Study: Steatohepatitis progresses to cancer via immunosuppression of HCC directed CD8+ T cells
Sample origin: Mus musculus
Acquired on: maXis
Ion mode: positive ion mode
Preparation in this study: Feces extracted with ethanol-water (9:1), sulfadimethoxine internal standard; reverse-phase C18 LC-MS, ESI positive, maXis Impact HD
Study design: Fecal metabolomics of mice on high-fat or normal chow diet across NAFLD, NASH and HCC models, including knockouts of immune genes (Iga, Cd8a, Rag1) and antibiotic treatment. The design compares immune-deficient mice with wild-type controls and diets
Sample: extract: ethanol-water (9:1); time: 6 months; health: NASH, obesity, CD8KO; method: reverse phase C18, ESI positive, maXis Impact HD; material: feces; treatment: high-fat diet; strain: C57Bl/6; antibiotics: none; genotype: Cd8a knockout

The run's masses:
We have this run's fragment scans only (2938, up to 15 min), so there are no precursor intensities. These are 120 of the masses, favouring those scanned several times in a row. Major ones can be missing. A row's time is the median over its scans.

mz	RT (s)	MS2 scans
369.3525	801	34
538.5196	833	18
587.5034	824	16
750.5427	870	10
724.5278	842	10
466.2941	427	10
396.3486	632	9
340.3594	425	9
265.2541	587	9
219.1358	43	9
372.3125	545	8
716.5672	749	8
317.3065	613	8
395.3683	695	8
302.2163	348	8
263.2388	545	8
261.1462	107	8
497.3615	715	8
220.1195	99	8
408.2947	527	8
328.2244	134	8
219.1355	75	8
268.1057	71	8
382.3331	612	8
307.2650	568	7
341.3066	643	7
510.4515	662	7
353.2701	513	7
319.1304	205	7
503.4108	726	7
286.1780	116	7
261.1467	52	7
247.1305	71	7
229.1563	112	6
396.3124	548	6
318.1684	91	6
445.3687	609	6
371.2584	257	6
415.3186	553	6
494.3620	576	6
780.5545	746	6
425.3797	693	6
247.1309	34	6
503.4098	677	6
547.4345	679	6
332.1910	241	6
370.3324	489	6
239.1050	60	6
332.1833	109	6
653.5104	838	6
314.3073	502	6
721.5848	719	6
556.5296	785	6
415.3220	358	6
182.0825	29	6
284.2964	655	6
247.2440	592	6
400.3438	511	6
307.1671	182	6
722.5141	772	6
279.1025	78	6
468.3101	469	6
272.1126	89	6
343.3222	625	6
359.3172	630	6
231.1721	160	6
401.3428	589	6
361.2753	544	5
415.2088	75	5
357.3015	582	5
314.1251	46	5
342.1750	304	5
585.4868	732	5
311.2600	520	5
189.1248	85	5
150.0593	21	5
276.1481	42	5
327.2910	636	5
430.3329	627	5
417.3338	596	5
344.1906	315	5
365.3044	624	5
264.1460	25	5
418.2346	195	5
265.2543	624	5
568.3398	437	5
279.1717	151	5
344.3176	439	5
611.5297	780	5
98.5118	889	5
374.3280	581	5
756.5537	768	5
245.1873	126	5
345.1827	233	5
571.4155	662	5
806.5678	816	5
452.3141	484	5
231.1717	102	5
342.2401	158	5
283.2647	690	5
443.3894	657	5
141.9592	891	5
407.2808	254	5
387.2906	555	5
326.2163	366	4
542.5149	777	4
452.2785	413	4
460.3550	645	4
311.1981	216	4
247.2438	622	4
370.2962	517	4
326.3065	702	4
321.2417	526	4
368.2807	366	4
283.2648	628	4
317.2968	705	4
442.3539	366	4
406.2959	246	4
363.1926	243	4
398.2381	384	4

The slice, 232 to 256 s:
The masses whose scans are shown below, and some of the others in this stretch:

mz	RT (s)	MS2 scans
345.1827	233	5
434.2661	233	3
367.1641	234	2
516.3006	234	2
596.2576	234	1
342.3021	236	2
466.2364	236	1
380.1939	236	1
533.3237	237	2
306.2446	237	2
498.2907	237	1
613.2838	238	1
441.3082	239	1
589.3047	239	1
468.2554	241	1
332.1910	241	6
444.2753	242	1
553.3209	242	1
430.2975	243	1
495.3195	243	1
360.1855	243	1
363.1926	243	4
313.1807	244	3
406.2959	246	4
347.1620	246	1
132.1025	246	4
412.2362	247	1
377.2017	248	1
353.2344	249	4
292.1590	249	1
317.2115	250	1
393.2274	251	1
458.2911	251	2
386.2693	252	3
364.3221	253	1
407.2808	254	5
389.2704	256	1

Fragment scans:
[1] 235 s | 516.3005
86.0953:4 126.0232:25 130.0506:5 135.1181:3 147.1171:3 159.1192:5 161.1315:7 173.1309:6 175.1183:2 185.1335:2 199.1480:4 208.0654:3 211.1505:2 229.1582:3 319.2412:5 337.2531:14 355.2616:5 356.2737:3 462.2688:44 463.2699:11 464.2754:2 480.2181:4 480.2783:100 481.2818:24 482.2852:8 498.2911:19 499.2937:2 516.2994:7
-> [M+H]+ of C26H45NO7S. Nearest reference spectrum taurohyocholic acid, CC(CCC(=O)NCCS(=O)(=O)O)C1CCC2C3C(O)C(O)C4CC(O)CCC4(C)C3CCC12C; the fit is partial, so an isomer is as likely. The isomer Taurocholic acid (CC(CCC(=O)NCCS(=O)(=O)O)C1CCC2C3C(O)CC4CC(O)CCC4(C)C3CC(O)C12C) fits about as well.
Annotated peaks:
- 126.0232 = C2H8NO3S+
- 319.2412 = C24H31+
- 337.2531 = C24H33O+
- 355.2616 = C24H35O2+
- 462.2688 = C26H40NO4S+
- 480.2783 = C26H42NO5S+
- 498.2911 = C26H44NO6S+
- 516.2994 = precursor

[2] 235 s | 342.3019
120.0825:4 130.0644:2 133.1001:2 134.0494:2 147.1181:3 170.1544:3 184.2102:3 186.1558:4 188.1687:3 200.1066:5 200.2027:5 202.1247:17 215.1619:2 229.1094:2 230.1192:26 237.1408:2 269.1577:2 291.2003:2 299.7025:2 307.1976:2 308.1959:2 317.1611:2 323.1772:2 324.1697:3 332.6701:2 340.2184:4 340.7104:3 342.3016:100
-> Unassigned.

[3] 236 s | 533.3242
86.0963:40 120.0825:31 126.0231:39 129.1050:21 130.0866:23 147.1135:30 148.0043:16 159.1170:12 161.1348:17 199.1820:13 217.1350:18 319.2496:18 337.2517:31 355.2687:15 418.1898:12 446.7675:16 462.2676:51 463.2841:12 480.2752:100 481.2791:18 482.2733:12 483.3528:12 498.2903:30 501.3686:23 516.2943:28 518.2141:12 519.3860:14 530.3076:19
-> Appears at about the same time as scan 1, and the two masses fit one molecule, C26H45NO7S, as [M+H]+ there and [M+NH4]+ here. Going by this scan only: [M+NH4]+ of C26H45NO7S; a weak lead is Taurocholic acid, CC(CCC(=O)NCCS(=O)(=O)O)C1CCC2C3C(O)CC4CC(O)CCC4(C)C3CC(O)C12C or something close to it. (p = 0.58). Likely class: Steroids and steroid derivatives.
Annotated peaks:
- 86.0963 = C5H12N+
- 126.0231 = C2H8NO3S+
- 130.0866 = C6H12NO2+
- 147.1135 = C6H15N2O2+
- 159.1170 = C12H15+
- 199.1820 = C11H23N2O+
- 217.1350 = C13H17N2O+
- 319.2496 = C17H35O5+
- 355.2687 = C21H39O2S+
- 418.1898 = C19H32NO7S+
- 462.2676 = C26H40NO4S+
- 463.2841 = C22H43N2O6S+
- 480.2752 = C26H42NO5S+
- 482.2733 = C26H42O6S+•
- 498.2903 = C26H44NO6S+

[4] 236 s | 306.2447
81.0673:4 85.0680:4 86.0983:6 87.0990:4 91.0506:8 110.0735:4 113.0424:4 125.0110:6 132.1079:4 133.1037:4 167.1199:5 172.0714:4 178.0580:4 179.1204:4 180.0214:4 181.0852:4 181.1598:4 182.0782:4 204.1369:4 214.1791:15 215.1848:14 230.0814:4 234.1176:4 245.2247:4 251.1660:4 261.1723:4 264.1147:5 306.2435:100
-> Best ion formula, uncertain: C19H32NO2+.

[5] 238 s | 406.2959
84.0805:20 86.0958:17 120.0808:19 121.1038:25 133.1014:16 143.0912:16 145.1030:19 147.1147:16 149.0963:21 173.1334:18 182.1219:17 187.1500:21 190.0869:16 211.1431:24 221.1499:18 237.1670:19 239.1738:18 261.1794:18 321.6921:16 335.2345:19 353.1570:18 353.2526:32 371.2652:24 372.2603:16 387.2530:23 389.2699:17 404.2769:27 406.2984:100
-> Ion formula C24H40NO4+; adduct and structure open.

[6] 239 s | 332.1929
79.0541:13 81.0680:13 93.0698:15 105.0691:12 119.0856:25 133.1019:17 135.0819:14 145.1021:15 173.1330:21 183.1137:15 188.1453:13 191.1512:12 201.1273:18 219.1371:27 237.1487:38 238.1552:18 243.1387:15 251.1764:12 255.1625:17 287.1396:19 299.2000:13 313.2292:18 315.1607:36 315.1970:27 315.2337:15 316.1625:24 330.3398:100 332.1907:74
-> Low-mass fragments fit 173.1330 C13H17+, 145.1021 C11H13+, 133.1019 C10H13+, 119.0856 C9H11+, 93.0698 C7H9+, 79.0541 C6H7+.

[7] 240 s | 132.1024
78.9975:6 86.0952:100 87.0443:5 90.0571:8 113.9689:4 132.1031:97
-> Best ion formula, uncertain: C6H14NO2+. A better scan would help confirm this.

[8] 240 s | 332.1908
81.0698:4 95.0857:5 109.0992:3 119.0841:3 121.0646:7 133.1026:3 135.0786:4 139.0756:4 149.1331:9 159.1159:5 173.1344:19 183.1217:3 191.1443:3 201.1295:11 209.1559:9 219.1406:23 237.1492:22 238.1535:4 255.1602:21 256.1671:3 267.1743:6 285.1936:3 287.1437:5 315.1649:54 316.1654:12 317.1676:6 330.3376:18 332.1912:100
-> Best ion formula, uncertain: C16H30NO4S+. A better scan would help confirm this. (p = 0.86).
Annotated peaks:
- 81.0698 = C6H9+
- 95.0857 = C7H11+
- 121.0646 = C8H9O+
- 133.1026 = C10H13+
- 139.0756 = C8H11O2+
- 149.1331 = C11H17+
- 183.1217 = C11H19S+
- 191.1443 = C13H19O+
- 219.1406 = C11H23O2S+
- 237.1492 = C14H21O3+
- 255.1602 = C14H23O4+
- 315.1649 = C16H27O4S+
- 332.1912 = precursor

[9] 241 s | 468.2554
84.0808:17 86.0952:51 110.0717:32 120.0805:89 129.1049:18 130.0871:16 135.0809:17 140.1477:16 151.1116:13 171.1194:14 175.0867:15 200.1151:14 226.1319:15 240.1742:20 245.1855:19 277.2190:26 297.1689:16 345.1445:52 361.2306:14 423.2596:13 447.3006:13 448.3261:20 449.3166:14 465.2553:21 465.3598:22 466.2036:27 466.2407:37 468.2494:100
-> Low-mass fragments fit 130.0871 C6H12NO2+, 120.0805 C8H10N+, 84.0808 C5H10N+. Often a marker: 120.0805 (phenylalanine immonium), 84.0808 (lysine or pipecolate immonium); isomers are possible.

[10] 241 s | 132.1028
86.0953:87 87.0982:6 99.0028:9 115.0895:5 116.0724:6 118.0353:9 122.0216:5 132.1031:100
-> Ion formula C6H14NO2+; adduct and structure open. A better scan would help confirm this.

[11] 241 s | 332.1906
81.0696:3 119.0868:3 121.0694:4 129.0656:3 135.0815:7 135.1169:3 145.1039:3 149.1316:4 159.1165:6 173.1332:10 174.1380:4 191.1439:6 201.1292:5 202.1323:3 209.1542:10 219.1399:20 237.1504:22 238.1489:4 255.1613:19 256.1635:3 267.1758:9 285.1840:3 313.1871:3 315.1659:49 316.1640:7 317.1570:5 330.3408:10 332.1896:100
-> Best ion formula, uncertain: C16H30NO4S+. A better scan would help confirm this. (p = 0.83).
Annotated peaks:
- 81.0696 = C6H9+
- 119.0868 = C9H11+
- 121.0694 = C5H13OS+
- 135.0815 = C9H11O+
- 135.1169 = C10H15+
- 145.1039 = C8H17S+
- 149.1316 = C11H17+
- 159.1165 = C12H15+
- 173.1332 = C13H17+
- 191.1439 = C13H19O+
- 201.1292 = C14H17O+
- 209.1542 = C13H21O2+
- 219.1399 = C14H19O2+
- 237.1504 = C14H21O3+
- 238.1489 = C10H24NO3S+
- 255.1613 = C14H23O4+
- 332.1896 = precursor

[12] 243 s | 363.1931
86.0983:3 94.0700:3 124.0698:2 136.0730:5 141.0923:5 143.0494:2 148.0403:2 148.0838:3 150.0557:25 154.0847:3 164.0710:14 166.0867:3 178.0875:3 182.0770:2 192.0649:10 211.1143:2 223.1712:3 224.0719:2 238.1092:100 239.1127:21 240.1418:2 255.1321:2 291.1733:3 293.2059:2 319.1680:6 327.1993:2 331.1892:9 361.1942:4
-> Best ion formula, uncertain: C19H27N2O5+. (p = 0.51).
Annotated peaks:
- 141.0923 = C8H13O2+
- 150.0557 = C8H8NO2+
- 164.0710 = C9H10NO2+
- 192.0649 = C10H10NO3+
- 238.1092 = C12H16NO4+
- 319.1680 = C17H23N2O4+

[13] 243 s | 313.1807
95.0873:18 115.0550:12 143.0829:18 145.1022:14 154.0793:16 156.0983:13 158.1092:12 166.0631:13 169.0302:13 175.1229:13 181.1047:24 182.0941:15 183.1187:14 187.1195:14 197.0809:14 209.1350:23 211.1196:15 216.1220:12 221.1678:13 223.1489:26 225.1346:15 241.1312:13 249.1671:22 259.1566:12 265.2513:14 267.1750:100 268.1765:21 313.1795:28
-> Ion formula C20H25O3+; adduct and structure open. Much of the strong signal is not assigned to this ion.

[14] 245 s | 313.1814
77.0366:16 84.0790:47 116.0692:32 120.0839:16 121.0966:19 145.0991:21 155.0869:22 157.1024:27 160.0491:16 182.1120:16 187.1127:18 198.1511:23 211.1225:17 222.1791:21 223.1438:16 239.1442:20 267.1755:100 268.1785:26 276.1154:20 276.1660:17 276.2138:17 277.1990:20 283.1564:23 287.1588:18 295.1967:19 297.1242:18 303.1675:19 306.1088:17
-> Precursor loses CH2O2 to 267.1755. Low-mass fragments fit 157.1024 C12H13+, 155.0869 C12H11+.

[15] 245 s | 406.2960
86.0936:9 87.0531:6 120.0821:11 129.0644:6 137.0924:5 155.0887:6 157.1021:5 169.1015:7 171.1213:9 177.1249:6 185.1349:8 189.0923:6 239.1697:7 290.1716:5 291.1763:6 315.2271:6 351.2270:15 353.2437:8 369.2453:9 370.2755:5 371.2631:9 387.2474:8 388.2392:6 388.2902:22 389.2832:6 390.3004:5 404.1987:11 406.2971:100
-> Best ion formula, uncertain: C24H40NO4+.

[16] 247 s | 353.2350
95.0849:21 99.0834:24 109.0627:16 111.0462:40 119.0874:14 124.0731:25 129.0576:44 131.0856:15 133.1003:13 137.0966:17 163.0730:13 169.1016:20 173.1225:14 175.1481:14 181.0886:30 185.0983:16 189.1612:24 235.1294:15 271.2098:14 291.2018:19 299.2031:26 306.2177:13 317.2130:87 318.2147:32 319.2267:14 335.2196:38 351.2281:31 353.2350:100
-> Likely formula C20H32O5 ([M+H]+, ion C20H33O5+). Much of the strong signal is not assigned to this ion.

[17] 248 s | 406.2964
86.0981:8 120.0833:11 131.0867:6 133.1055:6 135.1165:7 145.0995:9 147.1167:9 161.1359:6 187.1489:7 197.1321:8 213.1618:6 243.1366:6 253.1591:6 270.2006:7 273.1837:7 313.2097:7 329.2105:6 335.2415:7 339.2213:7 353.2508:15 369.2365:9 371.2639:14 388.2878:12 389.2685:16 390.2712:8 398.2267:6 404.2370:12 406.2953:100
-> Ion formula C24H40NO4+; adduct and structure open.

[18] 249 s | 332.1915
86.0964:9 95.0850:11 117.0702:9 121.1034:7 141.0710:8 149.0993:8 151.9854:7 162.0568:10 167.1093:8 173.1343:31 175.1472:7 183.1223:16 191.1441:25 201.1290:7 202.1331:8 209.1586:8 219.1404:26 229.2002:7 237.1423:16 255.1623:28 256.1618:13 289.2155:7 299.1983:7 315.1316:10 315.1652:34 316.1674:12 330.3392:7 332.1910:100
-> Precursor loses NH3 to 315.1652. Low-mass fragments fit 141.0710 C11H9+, 117.0702 C9H9+, 86.0964 C5H12N+. Often a marker: 86.0964 (leucine or isoleucine immonium); isomers are possible.

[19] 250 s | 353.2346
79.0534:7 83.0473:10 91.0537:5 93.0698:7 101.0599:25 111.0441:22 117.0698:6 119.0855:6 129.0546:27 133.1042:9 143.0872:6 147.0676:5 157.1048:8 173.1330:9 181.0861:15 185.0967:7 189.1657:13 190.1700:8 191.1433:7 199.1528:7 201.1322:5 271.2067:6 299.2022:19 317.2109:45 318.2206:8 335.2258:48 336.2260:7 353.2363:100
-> Precursor loses 3 H2O to 299.2022. Low-mass fragments fit 173.1330 C13H17+, 119.0855 C9H11+, 117.0698 C9H9+, 93.0698 C7H9+.

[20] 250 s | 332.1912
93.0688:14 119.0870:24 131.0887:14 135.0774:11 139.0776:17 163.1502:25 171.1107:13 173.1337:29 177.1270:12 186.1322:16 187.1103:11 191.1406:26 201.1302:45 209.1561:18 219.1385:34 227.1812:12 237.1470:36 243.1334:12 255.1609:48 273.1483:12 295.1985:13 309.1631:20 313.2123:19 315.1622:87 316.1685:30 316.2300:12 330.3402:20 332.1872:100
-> Candidate ion formulas, none certain: C16H30NO4S+ 0.14. Precursor loses C6H10O4 to 186.1322. Low-mass fragments fit 173.1337 C13H17+, 119.0870 C9H11+.

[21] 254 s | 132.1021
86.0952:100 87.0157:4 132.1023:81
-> Best ion formula, uncertain: C6H14NO2+. A better scan would help confirm this.

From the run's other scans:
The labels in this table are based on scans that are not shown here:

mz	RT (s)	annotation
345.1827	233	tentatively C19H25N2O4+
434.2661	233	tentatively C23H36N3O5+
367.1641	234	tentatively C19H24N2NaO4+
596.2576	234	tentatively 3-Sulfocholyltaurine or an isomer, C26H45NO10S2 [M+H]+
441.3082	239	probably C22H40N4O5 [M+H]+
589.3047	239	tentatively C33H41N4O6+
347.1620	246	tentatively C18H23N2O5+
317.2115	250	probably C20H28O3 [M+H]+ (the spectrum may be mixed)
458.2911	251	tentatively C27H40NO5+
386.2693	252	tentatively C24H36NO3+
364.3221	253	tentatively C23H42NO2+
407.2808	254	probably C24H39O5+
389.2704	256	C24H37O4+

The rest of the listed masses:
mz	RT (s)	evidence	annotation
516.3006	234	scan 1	tentatively taurohyocholic acid or an isomer, C26H45NO7S [M+H]+
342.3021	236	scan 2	no label
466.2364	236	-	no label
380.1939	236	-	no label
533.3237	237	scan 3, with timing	tentatively Taurocholic acid or an isomer, C26H45NO7S [M+NH4]+, though it may just be [M+NH4]+ of the molecule that gives 516.3006 (tentatively taurohyocholic acid or an isomer)
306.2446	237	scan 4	tentatively C19H32NO2+
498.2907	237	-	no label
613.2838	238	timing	probably [M+NH4]+ of the molecule that gives 596.2576 (tentatively 3-Sulfocholyltaurine or an isomer)
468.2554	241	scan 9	no label
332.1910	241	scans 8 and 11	tentatively C16H30NO4S+
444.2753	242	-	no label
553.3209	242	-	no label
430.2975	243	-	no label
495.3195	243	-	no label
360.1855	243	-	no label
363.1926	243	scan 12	tentatively C19H27N2O5+
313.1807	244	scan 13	probably C20H25O3+ (the spectrum may be mixed)
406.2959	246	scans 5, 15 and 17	probably C24H40NO4+
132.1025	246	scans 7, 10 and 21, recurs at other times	tentatively C6H14NO2+ (perhaps background, or a peak's tail)
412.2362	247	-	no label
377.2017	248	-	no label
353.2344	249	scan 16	probably C20H32O5 [M+H]+ (the spectrum may be mixed)
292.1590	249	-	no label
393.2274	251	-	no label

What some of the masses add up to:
- At 234 s, 2 masses probably come from one molecule, tentatively 3-Sulfocholyltaurine or an isomer (C26H45NO10S2): 596.2576 [M+H]+ and 613.2838 [M+NH4]+.